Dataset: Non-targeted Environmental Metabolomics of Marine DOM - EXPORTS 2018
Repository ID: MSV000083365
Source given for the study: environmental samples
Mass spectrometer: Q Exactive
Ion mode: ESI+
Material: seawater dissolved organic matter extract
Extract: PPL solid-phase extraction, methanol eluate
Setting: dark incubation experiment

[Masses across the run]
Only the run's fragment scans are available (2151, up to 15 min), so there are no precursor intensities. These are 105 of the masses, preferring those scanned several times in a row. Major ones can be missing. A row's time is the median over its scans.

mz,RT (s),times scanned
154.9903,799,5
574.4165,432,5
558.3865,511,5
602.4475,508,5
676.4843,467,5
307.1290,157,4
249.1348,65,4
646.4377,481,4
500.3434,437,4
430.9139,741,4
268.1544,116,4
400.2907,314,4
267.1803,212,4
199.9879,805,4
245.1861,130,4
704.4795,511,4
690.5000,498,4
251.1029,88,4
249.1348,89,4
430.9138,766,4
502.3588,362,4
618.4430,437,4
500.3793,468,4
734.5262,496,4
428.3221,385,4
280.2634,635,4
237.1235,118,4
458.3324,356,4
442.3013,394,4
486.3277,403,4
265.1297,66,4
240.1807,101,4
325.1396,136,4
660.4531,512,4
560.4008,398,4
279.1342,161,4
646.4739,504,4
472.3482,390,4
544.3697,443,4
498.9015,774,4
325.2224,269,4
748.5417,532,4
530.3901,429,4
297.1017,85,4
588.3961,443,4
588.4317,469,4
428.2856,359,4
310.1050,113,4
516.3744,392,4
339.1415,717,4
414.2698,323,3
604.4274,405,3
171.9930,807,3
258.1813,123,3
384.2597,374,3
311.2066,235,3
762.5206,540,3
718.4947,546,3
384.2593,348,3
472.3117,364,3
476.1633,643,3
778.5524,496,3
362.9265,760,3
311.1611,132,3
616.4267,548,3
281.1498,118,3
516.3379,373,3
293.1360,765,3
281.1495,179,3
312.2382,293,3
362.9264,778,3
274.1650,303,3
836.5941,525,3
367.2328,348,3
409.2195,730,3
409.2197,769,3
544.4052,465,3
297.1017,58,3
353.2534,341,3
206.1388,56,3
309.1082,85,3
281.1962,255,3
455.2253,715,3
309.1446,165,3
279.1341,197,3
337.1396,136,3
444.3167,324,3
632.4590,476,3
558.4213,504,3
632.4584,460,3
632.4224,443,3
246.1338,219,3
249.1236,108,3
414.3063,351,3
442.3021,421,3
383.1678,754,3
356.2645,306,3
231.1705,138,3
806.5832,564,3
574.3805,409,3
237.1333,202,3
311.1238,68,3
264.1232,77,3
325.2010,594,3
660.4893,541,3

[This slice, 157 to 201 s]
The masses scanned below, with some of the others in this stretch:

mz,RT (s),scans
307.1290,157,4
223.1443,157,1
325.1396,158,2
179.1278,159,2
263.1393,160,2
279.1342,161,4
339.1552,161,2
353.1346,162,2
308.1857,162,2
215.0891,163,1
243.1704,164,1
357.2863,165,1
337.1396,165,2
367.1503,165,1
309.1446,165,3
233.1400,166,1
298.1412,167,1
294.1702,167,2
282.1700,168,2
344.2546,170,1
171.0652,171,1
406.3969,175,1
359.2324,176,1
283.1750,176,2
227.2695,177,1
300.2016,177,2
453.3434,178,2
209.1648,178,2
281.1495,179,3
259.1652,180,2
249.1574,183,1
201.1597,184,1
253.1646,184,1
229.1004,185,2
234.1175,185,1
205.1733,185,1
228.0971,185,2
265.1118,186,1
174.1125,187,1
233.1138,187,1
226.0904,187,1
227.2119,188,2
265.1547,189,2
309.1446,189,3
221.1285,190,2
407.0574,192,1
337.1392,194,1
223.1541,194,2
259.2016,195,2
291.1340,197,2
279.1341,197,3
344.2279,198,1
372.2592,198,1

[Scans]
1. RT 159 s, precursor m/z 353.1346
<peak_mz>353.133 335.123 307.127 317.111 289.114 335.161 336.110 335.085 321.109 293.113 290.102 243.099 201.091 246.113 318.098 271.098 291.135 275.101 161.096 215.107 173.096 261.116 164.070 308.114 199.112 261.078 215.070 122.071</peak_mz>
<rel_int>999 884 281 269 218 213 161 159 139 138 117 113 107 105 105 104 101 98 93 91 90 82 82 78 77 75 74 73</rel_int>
Best ion formula, uncertain: C16H21N2O7+.

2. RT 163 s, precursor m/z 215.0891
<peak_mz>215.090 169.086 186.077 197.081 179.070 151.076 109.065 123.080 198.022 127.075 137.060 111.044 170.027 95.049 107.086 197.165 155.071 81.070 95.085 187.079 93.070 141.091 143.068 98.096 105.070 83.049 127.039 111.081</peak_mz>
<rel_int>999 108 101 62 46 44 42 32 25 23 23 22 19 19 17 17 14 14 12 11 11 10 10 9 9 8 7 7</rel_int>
Best ion formula, uncertain: C8H16NaO5+. Another ion of the same compound would help confirm this.

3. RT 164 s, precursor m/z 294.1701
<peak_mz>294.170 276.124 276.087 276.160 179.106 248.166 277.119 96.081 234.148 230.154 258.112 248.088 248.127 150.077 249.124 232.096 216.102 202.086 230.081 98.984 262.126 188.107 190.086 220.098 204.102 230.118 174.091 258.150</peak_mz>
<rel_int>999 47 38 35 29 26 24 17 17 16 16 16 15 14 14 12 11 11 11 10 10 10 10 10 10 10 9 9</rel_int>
Composition C16H24NO4+; not identified further. A better scan would help confirm this.
Peak formulas, by exact mass: 96.081 C6H10N+ (loss of C10H14O4); 174.091 C11H12NO+ (loss of C5H12O3); 179.106 C11H15O2+ (loss of C5H9NO2); 188.107 C12H14NO+ (loss of C4H10O3); 190.086 C11H12NO2+ (loss of C5H12O2); 204.102 C12H14NO2+ (loss of C4H10O2); 216.102 C13H14NO2+; 230.118 C14H16NO2+; 230.154 C15H20NO+ (loss of CH2O2 + H2O); 232.096 C13H14NO3+; 234.148 C14H20NO2+ (loss of C2H4O2); 248.166 C15H22NO2+ (loss of CH2O2); 276.160 C16H22NO3+ (loss of H2O); 294.170 C16H24NO4+ precursor

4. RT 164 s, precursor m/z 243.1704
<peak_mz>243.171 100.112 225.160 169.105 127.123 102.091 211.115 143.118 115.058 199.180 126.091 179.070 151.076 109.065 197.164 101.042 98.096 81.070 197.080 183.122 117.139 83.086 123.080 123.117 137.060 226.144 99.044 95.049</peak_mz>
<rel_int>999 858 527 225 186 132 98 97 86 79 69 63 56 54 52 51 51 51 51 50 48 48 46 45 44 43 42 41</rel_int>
Composition C12H23N2O3+; not identified further.
Peak formulas, by exact mass: 81.070 C6H9+ (loss of C6H14N2O3); 83.086 C6H11+ (loss of C6H12N2O3); 95.049 C6H7O+ (loss of C6H16N2O2); 98.096 C6H12N+ (loss of C6H11NO3); 99.044 C5H7O2+ (loss of C7H16N2O); 100.112 C6H14N+ (loss of C6H9NO3); 102.091 C5H12NO+ (loss of C7H11NO2); 109.065 C7H9O+ (loss of C5H14N2O2); 117.139 C6H17N2+ (loss of C6H6O3); 123.080 C8H11O+ (loss of C4H12N2O2); 123.117 C9H15+ (loss of C3H8N2O3); 126.091 C7H12NO+ (loss of C5H11NO2); 127.123 C7H15N2+ (loss of C5H8O3); 143.118 C7H15N2O+ (loss of C5H8O2); 151.076 C9H11O2+; 197.164 C11H21N2O+ (loss of CH2O2); 199.180 C11H23N2O+ (loss of CO2); 225.160 C12H21N2O2+ (loss of H2O); 226.144 C12H20NO3+ (loss of NH3); 243.171 C12H23N2O3+ precursor

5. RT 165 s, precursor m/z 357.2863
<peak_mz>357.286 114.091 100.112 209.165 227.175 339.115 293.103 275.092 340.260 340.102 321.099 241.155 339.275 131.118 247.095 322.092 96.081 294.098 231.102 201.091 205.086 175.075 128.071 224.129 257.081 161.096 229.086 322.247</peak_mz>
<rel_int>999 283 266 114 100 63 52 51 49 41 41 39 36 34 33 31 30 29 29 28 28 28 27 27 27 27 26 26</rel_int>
Ion C18H37N4O3+, likely [M+H]+ of C18H36N4O3; structure open.
Peak formulas, by exact mass: 96.081 C6H10N+; 100.112 C6H14N+; 114.091 C6H12NO+; 128.071 C6H10NO2+; 131.118 C6H15N2O+; 161.096 C11H13O+; 175.075 C11H11O2+; 209.165 C12H21N2O+ (loss of C6H16N2O2); 227.175 C12H23N2O2+ (loss of C6H14N2O); 241.155 C12H21N2O3+ (loss of C6H16N2); 340.260 C18H34N3O3+ (loss of NH3); 357.286 C18H37N4O3+ precursor

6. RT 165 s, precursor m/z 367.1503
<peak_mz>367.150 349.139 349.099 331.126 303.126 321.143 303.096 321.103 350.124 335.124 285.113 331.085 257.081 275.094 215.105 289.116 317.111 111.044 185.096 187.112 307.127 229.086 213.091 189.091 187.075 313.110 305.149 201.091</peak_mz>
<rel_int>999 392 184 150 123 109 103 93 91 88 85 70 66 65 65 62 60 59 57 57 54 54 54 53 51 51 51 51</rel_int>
Best ion formula, uncertain: C17H23N2O7+. Another ion of the same compound would help confirm this.
Peak formulas, by exact mass: 111.044 C6H7O2+; 185.096 C13H13O+ (loss of C4H10N2O6); 187.075 C12H11O2+ (loss of C5H12N2O5); 187.112 C13H15O+ (loss of C4H8N2O6); 189.091 C12H13O2+ (loss of C5H10N2O5); 201.091 C13H13O2+ (loss of C4H10N2O5); 213.091 C14H13O2+ (loss of C3H10N2O5); 229.086 C14H13O3+ (loss of C3H10N2O4); 257.081 C15H13O4+; 289.116 C12H19NO7+•; 305.149 C16H21N2O4+ (loss of CH2O3); 335.124 C16H19N2O6+ (loss of CH4O); 349.139 C17H21N2O6+ (loss of H2O); 350.124 C17H20NO7+ (loss of NH3); 367.150 C17H23N2O7+ precursor

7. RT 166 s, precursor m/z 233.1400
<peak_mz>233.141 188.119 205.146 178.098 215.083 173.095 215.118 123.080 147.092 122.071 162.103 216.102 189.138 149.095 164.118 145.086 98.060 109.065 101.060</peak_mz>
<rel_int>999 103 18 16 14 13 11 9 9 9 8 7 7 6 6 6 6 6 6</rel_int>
Tentative formulas, best first: C12H17N4O+, score 0.63. If C12H17N4O+: fragments: 205.146 C11H17N4+, 188.119 C11H14N3+, 178.098 C9H12N3O+, 164.118 C9H14N3+, 162.103 C9H12N3+, 147.092 C9H11N2+, 122.071 C6H8N3+, 109.065 C7H9O+, 98.060 C5H8NO+. Precursor loses CO to 205.146, CH3NO to 188.119.

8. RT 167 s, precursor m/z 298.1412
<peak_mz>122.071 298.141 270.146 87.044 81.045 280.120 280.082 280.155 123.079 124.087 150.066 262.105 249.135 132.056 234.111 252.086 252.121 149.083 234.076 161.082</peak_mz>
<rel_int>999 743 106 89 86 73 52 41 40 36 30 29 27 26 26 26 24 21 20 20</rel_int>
Composition C16H21NNaO3+; not identified further. Another ion of the same compound would help confirm this.
Peak formulas, by exact mass: 87.044 C4H7O2+; 270.146 C15H21NNaO2+ (loss of CO); 298.141 C16H21NNaO3+ precursor

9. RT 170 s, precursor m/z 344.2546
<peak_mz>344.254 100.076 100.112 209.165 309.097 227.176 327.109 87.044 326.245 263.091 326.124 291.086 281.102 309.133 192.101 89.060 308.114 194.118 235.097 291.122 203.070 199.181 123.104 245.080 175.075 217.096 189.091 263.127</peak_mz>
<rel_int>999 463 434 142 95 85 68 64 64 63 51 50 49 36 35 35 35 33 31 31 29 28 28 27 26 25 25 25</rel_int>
Ion C17H34N3O4+, likely [M+H]+ of C17H33N3O4; structure open.
Peak formulas, by exact mass: 87.044 C4H7O2+; 100.076 C5H10NO+; 100.112 C6H14N+; 175.075 C11H11O2+; 189.091 C12H13O2+; 199.181 C11H23N2O+ (loss of C6H11NO3); 209.165 C12H21N2O+ (loss of C5H13NO3); 227.176 C12H23N2O2+ (loss of C5H11NO2); 326.245 C17H32N3O3+ (loss of H2O); 344.254 C17H34N3O4+ precursor

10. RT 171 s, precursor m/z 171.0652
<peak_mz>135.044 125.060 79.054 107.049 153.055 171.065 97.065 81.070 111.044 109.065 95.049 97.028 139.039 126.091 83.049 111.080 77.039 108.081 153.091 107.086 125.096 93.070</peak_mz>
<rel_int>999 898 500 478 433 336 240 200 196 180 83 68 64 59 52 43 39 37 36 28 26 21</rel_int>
Ion C8H11O4+, likely [M+H]+ of C8H10O4; structure open.
Peak formulas, by exact mass: 79.054 C6H7+ (loss of C2H4O4); 81.070 C6H9+ (loss of C2H2O4); 83.049 C5H7O+ (loss of C3H4O3); 95.049 C6H7O+ (loss of C2H4O3); 97.028 C5H5O2+ (loss of C3H6O2); 97.065 C6H9O+ (loss of C2H2O3); 107.049 C7H7O+ (loss of CH2O2 + H2O); 109.065 C7H9O+ (loss of CH2O3); 111.044 C6H7O2+ (loss of C2H4O2); 125.060 C7H9O2+ (loss of CH2O2); 135.044 C8H7O2+ (loss of 2 H2O); 139.039 C7H7O3+ (loss of CH4O); 153.055 C8H9O3+ (loss of H2O); 171.065 C8H11O4+ precursor

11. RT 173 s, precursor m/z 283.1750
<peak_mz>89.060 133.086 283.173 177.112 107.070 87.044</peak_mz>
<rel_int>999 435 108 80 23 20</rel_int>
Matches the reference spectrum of Hexaethylene glycol. Formula C12H26O7, ion [M+H]+, structure OCCOCCOCCOCCOCCOCCO. Compound class: Organic oxygen compounds / Organooxygen compounds.
Peak formulas, by exact mass: 87.044 C4H7O2+; 89.060 C4H9O2+ (*CCOCCO); 133.086 C6H13O3+ (*CCOCCOCCO); 177.112 C8H17O4+ (*CCOCCOCCOCCO); 283.173 C12H27O7+ precursor

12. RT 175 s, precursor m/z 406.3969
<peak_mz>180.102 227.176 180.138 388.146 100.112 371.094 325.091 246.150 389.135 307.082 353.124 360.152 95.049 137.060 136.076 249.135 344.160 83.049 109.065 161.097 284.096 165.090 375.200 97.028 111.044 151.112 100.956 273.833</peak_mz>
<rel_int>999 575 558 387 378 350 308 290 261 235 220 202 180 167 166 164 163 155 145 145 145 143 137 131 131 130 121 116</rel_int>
Fragments with one fitting formula: 151.112 C10H15O+, 136.076 C8H10NO+, 111.044 C6H7O2+, 109.065 C7H9O+, 100.112 C6H14N+, 95.049 C6H7O+, 83.049 C5H7O+.

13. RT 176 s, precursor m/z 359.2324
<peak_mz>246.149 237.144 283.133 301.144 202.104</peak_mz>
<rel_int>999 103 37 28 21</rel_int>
Ion C21H31N2O3+, likely [M+H]+ of C21H30N2O3; structure open.
Peak formulas, by exact mass: 246.149 C15H20NO2+ (loss of C6H11NO)

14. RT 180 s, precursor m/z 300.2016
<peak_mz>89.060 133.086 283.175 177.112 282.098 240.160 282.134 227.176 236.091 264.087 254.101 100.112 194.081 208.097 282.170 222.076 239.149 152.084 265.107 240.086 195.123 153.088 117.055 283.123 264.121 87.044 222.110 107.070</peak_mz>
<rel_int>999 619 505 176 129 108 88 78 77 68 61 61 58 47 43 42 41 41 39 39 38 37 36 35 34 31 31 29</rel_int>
Comes out with scan 11, and the two masses fit one molecule, C12H26O7, as [M+H]+ there and [M+NH4]+ here. So this ion is probably C12H30NO7+.
Peak formulas, by exact mass: 89.060 C4H9O2+; 133.086 C6H13O3+; 239.149 C10H23O6+ (loss of C2H7NO); 283.175 C12H27O7+ (loss of NH3)

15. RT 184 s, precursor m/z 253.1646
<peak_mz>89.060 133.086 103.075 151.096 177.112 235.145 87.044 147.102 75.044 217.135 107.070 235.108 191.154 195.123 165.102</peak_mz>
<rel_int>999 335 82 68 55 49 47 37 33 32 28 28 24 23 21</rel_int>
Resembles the [M+H]+ spectrum of Tetraethyleneglycol monobutyl ether (CCCCOCCOCCOCCOCCO, m/z 251.1853); the precursor differs by +O -CH2. Likely C11H24O6, observed as [M+H]+. Treat the relationship as a lead only.
Peak formulas, by exact mass: 75.044 C3H7O2+ (loss of C8H18O4); 87.044 C4H7O2+; 89.060 C4H9O2+ (loss of C7H16O4); 103.075 C5H11O2+ (loss of C6H14O4); 107.070 C4H11O3+ (loss of C7H14O3); 133.086 C6H13O3+ (loss of C5H12O3); 147.102 C7H15O3+ (loss of C4H10O3); 151.096 C6H15O4+ (loss of C5H10O2); 177.112 C8H17O4+ (loss of C3H8O2); 195.123 C8H19O5+ (loss of C3H6O)

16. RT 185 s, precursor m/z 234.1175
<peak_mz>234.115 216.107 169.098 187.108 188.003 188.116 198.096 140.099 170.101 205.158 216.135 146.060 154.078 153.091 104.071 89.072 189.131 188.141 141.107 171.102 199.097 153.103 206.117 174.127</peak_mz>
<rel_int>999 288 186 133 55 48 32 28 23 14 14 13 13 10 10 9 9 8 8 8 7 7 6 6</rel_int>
Precursor loses H2O to 216.107, 2 H2O to 198.096.

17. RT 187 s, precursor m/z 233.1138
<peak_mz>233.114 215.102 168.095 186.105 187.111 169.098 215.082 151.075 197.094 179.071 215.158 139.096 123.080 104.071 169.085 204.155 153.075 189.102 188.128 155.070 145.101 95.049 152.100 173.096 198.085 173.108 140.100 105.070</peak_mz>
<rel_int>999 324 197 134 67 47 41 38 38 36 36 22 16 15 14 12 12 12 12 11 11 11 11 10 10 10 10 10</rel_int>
Precursor loses H2O to 215.102. Fragments with one fitting formula: 151.075 C9H11O2+.

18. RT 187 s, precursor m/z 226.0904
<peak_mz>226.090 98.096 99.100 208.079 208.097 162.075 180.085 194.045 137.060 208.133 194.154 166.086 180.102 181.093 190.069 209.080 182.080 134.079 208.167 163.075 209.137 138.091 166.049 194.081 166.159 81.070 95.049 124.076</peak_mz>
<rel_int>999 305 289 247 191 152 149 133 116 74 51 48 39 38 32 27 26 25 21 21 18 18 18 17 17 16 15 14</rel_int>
Composition C10H13N2O4+; not identified further. The selected precursor is its M+1 isotope peak.

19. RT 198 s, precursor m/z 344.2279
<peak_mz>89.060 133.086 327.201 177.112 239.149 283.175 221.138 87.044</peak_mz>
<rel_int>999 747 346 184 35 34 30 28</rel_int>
[M+NH4]+ of C14H30O8: heptaethylene glycol, OCCOCCOCCOCCOCCOCCOCCO. Class: Organooxygen compounds.
Peak formulas, by exact mass: 89.060 C4H9O2+ (*CCOCCO); 133.086 C6H13O3+ (*CCOCCOCCO); 177.112 C8H17O4+ (*CCOCCOCCOCCO); 327.201 C14H31O8+ (loss of NH3)
Ranked candidates for C14H30O8 [M+NH4]+: heptaethylene glycol, OCCOCCOCCOCCOCCOCCOCCO 96%; none of these 4%

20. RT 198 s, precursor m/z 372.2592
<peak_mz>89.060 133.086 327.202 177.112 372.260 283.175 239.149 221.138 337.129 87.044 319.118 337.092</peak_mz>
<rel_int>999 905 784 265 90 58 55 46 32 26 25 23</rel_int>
Ion C16H38NO8+, likely [M+NH4]+ of C16H34O8; structure open. Class: Organooxygen compounds.
Peak formulas, by exact mass: 89.060 C4H9O2+; 133.086 C6H13O3+; 177.112 C8H17O4+; 239.149 C10H23O6+ (loss of C6H15NO2); 283.175 C12H27O7+ (loss of C4H11NO); 327.202 C14H31O8+ (loss of C2H7N); 372.260 C16H38NO8+ precursor
Ranked candidates for C16H34O8 [M+NH4]+: CCOCCOCCOCCOCCOCCOCCOCCO 20%; none of these 80%

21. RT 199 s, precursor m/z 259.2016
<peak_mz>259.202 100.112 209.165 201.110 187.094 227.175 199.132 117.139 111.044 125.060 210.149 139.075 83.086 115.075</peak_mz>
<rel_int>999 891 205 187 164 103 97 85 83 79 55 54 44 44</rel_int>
Ion C13H27N2O3+, likely [M+H]+ of C13H26N2O3; structure open. Class: Fatty Acyls.
Peak formulas, by exact mass: 83.086 C6H11+ (loss of C7H16N2O3); 100.112 C6H14N+ (loss of C7H13NO3); 111.044 C6H7O2+; 115.075 C6H11O2+ (loss of C7H16N2O); 117.139 C6H17N2+ (loss of C7H10O3); 125.060 C7H9O2+; 139.075 C8H11O2+; 199.132 C11H19O3+ (loss of C2H8N2); 209.165 C12H21N2O+; 210.149 C12H20NO2+; 227.175 C12H23N2O2+ (loss of CH4O); 259.202 C13H27N2O3+ precursor
Ranked candidates for C13H26N2O3 [M+H]+: 7-(6-aminohexylamino)-7-oxoheptanoic acid, NCCCCCCNC(=O)CCCCCC(=O)O 52%; methyl 6-(6-aminohexylamino)-6-oxohexanoate, COC(=O)CCCCC(=O)NCCCCCCN 7%; none of these 41%

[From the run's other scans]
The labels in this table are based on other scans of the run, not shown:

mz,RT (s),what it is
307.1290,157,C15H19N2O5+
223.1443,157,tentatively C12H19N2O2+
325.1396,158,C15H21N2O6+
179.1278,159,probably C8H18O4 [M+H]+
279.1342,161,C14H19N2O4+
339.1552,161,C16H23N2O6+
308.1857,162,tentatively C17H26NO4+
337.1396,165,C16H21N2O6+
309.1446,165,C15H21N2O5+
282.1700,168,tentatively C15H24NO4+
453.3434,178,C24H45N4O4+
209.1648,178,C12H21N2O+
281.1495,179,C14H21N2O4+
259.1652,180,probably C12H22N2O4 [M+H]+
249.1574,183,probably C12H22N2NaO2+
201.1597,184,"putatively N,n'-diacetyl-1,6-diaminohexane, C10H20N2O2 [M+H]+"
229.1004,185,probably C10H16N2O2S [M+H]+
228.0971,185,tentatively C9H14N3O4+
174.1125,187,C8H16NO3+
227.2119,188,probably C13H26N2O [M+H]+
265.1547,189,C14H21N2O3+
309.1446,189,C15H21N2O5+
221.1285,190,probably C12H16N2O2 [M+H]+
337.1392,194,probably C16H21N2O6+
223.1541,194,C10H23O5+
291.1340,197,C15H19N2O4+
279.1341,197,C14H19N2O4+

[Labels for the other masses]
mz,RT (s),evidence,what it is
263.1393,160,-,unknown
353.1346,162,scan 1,tentatively C16H21N2O7+
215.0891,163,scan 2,tentatively C8H16NaO5+
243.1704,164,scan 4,C12H23N2O3+
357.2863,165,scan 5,probably C18H36N4O3 [M+H]+
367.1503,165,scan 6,tentatively C17H23N2O7+
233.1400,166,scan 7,unknown
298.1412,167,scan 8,probably C16H21NNaO3+
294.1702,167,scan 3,probably C16H24NO4+
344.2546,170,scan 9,probably C17H33N3O4 [M+H]+
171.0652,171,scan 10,probably C8H10O4 [M+H]+
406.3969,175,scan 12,unknown
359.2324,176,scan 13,probably C21H30N2O3 [M+H]+
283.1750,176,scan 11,"putatively Hexaethylene glycol, C12H26O7 [M+H]+, usually a lab contaminant"
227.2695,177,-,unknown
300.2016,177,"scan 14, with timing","probably [M+NH4]+ of the molecule that gives 283.1750 (putatively Hexaethylene glycol), usually a lab contaminant"
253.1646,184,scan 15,probably C11H24O6 [M+H]+
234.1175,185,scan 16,unknown
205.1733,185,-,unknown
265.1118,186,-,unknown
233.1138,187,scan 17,unknown
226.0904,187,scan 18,perhaps an isotope peak of C10H13N2O4+
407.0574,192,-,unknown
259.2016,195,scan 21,probably C13H26N2O3 [M+H]+
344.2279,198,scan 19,"heptaethylene glycol, C14H30O8 [M+NH4]+, usually a lab contaminant"
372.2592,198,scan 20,"probably C16H34O8 [M+NH4]+, in a PEG-type series, so probably a contaminant"

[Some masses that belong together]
- At 176 s, 2 masses probably come from one molecule, putatively Hexaethylene glycol (C12H26O7), usually a lab contaminant: 283.1750 [M+H]+ and 300.2016 [M+NH4]+.